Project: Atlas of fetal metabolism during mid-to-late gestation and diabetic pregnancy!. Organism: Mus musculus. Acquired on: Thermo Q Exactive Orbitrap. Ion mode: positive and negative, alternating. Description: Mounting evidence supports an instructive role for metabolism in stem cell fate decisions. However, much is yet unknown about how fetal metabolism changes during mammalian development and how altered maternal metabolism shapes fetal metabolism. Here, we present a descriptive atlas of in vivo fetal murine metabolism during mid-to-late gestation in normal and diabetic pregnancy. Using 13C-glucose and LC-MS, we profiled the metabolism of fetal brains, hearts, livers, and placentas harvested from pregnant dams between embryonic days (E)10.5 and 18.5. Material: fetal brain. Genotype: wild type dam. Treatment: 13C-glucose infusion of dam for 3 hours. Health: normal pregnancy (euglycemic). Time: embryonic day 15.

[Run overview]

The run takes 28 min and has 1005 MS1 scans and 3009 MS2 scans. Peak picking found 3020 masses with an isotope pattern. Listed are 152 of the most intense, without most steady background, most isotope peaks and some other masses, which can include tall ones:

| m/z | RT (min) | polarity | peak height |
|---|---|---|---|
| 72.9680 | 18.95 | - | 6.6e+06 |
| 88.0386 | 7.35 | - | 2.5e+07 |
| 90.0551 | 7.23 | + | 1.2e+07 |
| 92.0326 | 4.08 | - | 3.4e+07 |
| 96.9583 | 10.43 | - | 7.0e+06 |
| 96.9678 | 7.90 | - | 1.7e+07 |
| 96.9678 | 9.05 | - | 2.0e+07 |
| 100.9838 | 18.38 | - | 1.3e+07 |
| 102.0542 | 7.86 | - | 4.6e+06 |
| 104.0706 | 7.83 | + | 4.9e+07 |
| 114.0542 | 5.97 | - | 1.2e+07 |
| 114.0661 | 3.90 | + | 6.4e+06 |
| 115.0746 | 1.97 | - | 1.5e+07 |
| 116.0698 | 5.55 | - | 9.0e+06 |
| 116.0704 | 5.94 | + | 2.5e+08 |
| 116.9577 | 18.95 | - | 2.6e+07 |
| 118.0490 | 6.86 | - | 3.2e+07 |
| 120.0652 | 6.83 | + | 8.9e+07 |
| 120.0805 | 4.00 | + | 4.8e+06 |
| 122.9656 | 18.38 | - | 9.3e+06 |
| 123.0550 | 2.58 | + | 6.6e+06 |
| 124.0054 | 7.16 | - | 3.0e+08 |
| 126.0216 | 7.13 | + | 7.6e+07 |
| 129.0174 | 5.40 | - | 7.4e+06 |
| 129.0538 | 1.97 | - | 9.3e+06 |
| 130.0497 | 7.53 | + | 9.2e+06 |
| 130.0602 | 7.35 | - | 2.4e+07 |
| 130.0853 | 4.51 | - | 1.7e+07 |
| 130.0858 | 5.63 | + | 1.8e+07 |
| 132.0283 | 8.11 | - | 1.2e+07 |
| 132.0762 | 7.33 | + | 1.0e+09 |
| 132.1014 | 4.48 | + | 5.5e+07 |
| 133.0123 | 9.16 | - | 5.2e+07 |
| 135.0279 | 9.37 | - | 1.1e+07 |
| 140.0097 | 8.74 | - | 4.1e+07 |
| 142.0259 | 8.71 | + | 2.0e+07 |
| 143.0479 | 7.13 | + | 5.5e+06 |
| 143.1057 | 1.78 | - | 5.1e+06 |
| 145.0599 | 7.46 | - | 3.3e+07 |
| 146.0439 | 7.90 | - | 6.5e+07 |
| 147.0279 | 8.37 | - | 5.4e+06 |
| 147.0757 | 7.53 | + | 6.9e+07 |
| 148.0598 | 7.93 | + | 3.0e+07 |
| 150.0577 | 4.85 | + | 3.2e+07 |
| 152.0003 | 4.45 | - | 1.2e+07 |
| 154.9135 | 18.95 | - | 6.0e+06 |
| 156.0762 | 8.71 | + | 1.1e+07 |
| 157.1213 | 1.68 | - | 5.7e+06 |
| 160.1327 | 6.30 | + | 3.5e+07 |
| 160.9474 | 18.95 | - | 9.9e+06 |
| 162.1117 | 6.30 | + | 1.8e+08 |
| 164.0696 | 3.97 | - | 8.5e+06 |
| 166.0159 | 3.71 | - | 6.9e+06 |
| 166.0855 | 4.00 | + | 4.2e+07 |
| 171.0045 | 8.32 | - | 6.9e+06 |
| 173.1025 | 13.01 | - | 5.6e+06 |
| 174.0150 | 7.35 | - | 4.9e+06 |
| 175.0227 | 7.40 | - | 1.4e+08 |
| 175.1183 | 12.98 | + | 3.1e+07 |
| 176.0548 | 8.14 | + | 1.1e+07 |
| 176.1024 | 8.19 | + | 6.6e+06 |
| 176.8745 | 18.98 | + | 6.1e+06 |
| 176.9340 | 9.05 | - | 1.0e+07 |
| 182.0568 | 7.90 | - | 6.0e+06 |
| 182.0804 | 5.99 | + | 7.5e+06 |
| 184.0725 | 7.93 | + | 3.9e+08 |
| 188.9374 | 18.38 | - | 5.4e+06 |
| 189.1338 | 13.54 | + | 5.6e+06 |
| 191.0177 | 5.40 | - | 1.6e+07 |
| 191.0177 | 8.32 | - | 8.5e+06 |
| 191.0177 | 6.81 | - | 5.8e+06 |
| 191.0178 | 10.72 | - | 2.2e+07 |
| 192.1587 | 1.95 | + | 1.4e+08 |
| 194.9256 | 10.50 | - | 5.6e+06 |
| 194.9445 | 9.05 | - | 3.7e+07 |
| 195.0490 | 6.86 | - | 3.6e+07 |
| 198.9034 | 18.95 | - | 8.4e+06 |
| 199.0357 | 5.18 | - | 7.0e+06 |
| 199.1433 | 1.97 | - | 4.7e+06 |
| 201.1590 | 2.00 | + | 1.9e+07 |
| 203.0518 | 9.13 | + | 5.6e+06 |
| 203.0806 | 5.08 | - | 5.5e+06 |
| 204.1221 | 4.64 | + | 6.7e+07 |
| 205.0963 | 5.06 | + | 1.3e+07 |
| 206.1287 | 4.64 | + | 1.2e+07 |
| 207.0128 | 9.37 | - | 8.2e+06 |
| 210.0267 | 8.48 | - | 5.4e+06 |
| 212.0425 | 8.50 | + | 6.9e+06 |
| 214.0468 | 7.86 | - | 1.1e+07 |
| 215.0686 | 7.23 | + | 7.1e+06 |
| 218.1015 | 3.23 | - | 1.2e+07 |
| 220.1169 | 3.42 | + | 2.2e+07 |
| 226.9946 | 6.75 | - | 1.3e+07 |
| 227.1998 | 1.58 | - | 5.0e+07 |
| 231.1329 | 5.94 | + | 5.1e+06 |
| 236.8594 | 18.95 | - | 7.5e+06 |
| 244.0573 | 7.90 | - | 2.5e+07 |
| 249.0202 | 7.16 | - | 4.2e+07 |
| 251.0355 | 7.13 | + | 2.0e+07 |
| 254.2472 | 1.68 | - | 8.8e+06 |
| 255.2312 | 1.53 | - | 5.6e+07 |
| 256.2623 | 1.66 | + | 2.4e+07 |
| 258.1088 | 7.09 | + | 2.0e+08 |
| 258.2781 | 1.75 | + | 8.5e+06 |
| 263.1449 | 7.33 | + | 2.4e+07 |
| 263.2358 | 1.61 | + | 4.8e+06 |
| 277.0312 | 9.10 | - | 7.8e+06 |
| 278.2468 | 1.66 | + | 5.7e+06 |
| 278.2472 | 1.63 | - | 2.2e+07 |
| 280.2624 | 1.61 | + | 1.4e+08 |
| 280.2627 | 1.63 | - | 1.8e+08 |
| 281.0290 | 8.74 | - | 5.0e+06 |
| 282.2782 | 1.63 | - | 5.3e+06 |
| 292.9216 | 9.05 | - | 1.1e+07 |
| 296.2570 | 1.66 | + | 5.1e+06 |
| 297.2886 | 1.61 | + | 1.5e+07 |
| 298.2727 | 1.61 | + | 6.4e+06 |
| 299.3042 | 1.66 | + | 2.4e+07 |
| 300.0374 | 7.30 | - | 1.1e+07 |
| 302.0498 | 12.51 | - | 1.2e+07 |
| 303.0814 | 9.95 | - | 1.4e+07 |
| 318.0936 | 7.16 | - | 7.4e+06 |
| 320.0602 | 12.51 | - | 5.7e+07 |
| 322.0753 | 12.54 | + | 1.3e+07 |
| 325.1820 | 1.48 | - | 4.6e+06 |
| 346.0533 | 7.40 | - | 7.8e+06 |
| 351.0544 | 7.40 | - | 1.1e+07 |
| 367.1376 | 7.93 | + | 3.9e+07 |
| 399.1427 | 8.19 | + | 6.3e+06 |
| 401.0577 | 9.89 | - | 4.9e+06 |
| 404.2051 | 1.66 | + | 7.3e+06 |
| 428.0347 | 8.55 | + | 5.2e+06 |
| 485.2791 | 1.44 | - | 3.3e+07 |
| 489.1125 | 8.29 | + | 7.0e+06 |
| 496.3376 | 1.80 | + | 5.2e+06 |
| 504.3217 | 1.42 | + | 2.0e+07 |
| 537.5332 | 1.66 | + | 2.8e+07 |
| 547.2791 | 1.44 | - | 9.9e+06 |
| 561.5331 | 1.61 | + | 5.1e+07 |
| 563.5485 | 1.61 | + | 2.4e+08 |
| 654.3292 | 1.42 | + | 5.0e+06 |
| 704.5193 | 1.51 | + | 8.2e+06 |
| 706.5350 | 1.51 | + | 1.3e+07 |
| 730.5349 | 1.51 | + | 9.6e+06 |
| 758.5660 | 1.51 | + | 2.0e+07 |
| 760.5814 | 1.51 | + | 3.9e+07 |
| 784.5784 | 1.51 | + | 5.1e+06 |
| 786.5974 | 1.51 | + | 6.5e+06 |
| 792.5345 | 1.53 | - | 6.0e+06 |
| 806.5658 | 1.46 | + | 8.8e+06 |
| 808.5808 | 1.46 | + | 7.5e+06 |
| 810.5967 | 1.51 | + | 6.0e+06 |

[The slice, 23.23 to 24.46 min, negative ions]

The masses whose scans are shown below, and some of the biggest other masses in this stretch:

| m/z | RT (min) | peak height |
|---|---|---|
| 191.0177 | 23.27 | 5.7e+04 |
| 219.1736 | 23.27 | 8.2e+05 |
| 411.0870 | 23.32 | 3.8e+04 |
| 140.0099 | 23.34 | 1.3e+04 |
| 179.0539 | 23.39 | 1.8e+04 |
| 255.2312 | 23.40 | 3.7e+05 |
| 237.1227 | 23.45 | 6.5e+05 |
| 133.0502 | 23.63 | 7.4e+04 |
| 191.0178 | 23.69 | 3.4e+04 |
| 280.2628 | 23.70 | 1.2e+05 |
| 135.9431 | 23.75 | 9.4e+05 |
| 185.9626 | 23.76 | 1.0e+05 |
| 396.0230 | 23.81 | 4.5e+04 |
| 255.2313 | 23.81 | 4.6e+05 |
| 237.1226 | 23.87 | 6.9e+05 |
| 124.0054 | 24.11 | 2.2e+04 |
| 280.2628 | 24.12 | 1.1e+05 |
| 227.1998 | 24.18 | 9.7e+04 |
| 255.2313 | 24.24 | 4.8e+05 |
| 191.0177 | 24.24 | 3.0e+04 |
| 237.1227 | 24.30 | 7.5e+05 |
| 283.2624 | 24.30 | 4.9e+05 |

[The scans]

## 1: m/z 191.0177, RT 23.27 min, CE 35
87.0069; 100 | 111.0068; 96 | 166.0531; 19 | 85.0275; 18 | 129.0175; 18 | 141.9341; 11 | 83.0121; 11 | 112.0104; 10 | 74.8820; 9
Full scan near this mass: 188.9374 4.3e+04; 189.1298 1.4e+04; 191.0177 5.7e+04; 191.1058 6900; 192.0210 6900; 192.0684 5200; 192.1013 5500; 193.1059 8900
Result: Ion formula C6H7O7-; adduct and structure open. A better scan would help confirm this. Much of the strong signal is not assigned to this ion.

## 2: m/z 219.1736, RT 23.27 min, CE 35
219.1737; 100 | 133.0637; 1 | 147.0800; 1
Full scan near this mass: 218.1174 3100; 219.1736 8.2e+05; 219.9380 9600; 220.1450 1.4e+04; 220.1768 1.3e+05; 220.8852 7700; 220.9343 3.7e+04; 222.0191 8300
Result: Ion formula probably C15H23O-.

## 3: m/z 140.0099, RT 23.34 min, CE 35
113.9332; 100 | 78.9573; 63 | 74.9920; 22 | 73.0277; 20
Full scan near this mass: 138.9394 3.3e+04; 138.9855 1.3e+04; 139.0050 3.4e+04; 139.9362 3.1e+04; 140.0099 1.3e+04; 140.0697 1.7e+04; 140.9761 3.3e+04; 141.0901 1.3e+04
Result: Likely inorganic or metal-containing ion. The spectrum may be mixed.

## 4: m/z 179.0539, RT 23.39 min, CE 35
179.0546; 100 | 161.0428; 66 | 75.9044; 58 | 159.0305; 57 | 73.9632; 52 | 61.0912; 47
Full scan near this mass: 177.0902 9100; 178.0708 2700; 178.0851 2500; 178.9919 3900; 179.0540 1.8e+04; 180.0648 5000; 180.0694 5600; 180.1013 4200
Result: Ion formula C6H11O6-; adduct and structure open. A better scan would help confirm this.

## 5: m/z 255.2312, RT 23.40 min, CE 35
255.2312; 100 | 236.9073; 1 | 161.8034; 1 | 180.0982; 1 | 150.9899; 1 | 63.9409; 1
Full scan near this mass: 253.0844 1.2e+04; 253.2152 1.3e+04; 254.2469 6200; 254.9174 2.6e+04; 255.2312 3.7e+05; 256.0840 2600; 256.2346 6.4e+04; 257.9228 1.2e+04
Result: Ion formula probably C16H31O2-.

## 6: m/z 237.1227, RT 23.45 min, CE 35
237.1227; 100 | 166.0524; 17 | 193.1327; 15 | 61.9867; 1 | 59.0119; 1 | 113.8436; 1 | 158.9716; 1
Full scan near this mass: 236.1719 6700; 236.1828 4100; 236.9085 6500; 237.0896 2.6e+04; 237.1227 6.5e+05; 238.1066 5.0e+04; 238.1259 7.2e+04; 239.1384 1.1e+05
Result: Ion formula probably C12H17N2O3-. A better scan would help confirm this.

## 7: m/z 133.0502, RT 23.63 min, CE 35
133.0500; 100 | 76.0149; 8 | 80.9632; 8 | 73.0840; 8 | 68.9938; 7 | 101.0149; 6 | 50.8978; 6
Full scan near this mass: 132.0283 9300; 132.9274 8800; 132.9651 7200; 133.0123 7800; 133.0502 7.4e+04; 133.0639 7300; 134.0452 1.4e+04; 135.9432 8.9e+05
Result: Ion formula probably C5H9O4-.

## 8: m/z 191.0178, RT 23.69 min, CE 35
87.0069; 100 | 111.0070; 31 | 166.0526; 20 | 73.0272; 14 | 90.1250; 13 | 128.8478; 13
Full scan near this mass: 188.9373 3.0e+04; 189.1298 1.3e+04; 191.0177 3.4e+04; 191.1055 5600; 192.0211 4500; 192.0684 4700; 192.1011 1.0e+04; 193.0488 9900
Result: Ion formula probably C6H7O7-. A better scan would help confirm this. Much of the strong signal is not assigned to this ion.

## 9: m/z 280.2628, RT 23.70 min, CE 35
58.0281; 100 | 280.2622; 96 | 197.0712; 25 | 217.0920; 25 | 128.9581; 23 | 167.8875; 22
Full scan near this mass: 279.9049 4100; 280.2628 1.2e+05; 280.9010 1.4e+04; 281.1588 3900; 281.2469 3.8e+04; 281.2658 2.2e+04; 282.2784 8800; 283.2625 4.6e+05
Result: Ion formula probably C18H34NO-. Much of the strong signal is not assigned to this ion.

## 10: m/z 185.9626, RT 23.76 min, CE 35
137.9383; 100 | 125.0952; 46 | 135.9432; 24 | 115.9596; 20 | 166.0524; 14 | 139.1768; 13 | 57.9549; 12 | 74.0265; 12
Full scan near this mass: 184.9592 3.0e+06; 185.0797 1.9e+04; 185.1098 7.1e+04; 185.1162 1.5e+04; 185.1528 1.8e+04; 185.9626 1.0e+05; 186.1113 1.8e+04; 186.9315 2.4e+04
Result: Likely inorganic or metal-containing ion.

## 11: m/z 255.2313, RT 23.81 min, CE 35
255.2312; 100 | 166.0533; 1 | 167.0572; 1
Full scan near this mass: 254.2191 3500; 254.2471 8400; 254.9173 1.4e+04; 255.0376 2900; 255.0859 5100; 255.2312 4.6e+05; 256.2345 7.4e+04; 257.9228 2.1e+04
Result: Ion formula probably C16H31O2-. A better scan would help confirm this.

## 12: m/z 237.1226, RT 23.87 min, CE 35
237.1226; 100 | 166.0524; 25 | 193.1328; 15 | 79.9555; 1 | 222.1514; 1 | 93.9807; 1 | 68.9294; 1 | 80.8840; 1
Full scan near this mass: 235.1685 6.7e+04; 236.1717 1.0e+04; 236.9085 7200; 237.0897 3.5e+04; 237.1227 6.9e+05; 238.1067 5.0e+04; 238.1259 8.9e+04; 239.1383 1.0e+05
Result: Ion formula probably C12H17N2O3-. A better scan would help confirm this.

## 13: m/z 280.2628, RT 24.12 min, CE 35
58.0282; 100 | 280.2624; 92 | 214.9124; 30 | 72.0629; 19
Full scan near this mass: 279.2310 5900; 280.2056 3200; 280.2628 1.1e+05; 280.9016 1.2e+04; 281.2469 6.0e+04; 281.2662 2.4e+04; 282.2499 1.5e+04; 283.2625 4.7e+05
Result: Ion formula probably C18H34NO-. Much of the strong signal is not assigned to this ion.

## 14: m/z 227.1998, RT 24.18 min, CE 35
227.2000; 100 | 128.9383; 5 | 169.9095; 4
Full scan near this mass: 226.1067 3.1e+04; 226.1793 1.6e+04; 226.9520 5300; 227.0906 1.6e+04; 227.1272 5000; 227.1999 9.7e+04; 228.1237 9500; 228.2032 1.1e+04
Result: Ion formula probably C14H27O2-. A better scan would help confirm this.

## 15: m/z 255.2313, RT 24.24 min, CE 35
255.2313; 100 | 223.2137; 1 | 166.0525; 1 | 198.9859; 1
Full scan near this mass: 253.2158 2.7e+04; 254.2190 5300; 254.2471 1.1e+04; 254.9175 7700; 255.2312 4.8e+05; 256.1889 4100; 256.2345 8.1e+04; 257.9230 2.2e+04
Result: Ion formula probably C16H31O2-.

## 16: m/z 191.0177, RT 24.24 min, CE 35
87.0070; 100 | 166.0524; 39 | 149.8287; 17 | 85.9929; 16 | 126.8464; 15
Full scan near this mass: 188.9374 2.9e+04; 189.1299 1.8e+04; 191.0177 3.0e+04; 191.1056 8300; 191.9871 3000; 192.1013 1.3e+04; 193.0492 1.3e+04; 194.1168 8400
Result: Ion formula probably C6H7O7-. Much of the strong signal is not assigned to this ion.

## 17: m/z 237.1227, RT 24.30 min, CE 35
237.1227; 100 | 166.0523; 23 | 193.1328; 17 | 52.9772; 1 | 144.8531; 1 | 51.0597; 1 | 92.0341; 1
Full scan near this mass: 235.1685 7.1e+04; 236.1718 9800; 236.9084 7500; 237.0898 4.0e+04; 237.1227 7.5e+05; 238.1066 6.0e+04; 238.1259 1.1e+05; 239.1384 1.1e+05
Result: Ion formula probably C12H17N2O3-. A better scan would help confirm this.

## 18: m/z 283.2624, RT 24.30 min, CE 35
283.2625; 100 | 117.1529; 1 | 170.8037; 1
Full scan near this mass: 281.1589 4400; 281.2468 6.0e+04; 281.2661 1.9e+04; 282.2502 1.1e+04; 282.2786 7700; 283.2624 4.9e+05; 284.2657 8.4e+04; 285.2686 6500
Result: Ion formula C18H35O2-; adduct and structure open. A better scan would help confirm this.

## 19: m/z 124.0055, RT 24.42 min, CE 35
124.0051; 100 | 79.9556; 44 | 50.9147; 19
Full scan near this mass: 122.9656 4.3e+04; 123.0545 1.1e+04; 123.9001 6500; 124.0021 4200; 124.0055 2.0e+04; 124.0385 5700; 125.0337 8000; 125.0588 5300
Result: Likely inorganic or metal-containing ion. A better scan would help confirm this.

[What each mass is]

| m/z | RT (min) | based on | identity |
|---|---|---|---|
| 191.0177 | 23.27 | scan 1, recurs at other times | probably C6H7O7- (the spectrum may be mixed) (perhaps background, or a peak's tail) |
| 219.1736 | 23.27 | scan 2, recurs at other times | tentatively C15H23O- (perhaps background, or a peak's tail) |
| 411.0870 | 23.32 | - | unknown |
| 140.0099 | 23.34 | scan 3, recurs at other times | probably an inorganic or metal-containing ion (perhaps background, or a peak's tail) |
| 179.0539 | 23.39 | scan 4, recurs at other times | probably C6H11O6- (perhaps background, or a peak's tail) |
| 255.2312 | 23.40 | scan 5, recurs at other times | tentatively C16H31O2- (perhaps background, or a peak's tail) |
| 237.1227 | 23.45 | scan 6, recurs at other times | tentatively C12H17N2O3- (perhaps background, or a peak's tail) |
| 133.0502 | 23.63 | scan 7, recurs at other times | tentatively C5H9O4- (perhaps background, or a peak's tail) |
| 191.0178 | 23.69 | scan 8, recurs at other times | tentatively C6H7O7- (the spectrum may be mixed) (perhaps background, or a peak's tail) |
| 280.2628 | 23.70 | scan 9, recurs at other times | tentatively C18H34NO- (the spectrum may be mixed) (perhaps background, or a peak's tail) |
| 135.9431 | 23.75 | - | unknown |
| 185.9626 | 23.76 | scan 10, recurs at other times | probably an inorganic or metal-containing ion (perhaps background, or a peak's tail) |
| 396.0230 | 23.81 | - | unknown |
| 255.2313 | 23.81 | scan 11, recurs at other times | tentatively C16H31O2- (perhaps background, or a peak's tail) |
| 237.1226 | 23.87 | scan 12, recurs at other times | tentatively C12H17N2O3- (perhaps background, or a peak's tail) |
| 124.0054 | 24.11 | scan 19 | probably an inorganic or metal-containing ion |
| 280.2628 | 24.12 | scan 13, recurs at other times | tentatively C18H34NO- (the spectrum may be mixed) (perhaps background, or a peak's tail) |
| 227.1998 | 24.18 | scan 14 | tentatively C14H27O2- |
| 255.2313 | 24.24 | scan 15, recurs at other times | tentatively C16H31O2- (perhaps background, or a peak's tail) |
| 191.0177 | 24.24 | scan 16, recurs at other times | tentatively C6H7O7- (the spectrum may be mixed) (perhaps background, or a peak's tail) |
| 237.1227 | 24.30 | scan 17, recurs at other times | tentatively C12H17N2O3- (perhaps background, or a peak's tail) |
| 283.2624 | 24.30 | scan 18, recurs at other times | probably C18H35O2- (perhaps background, or a peak's tail) |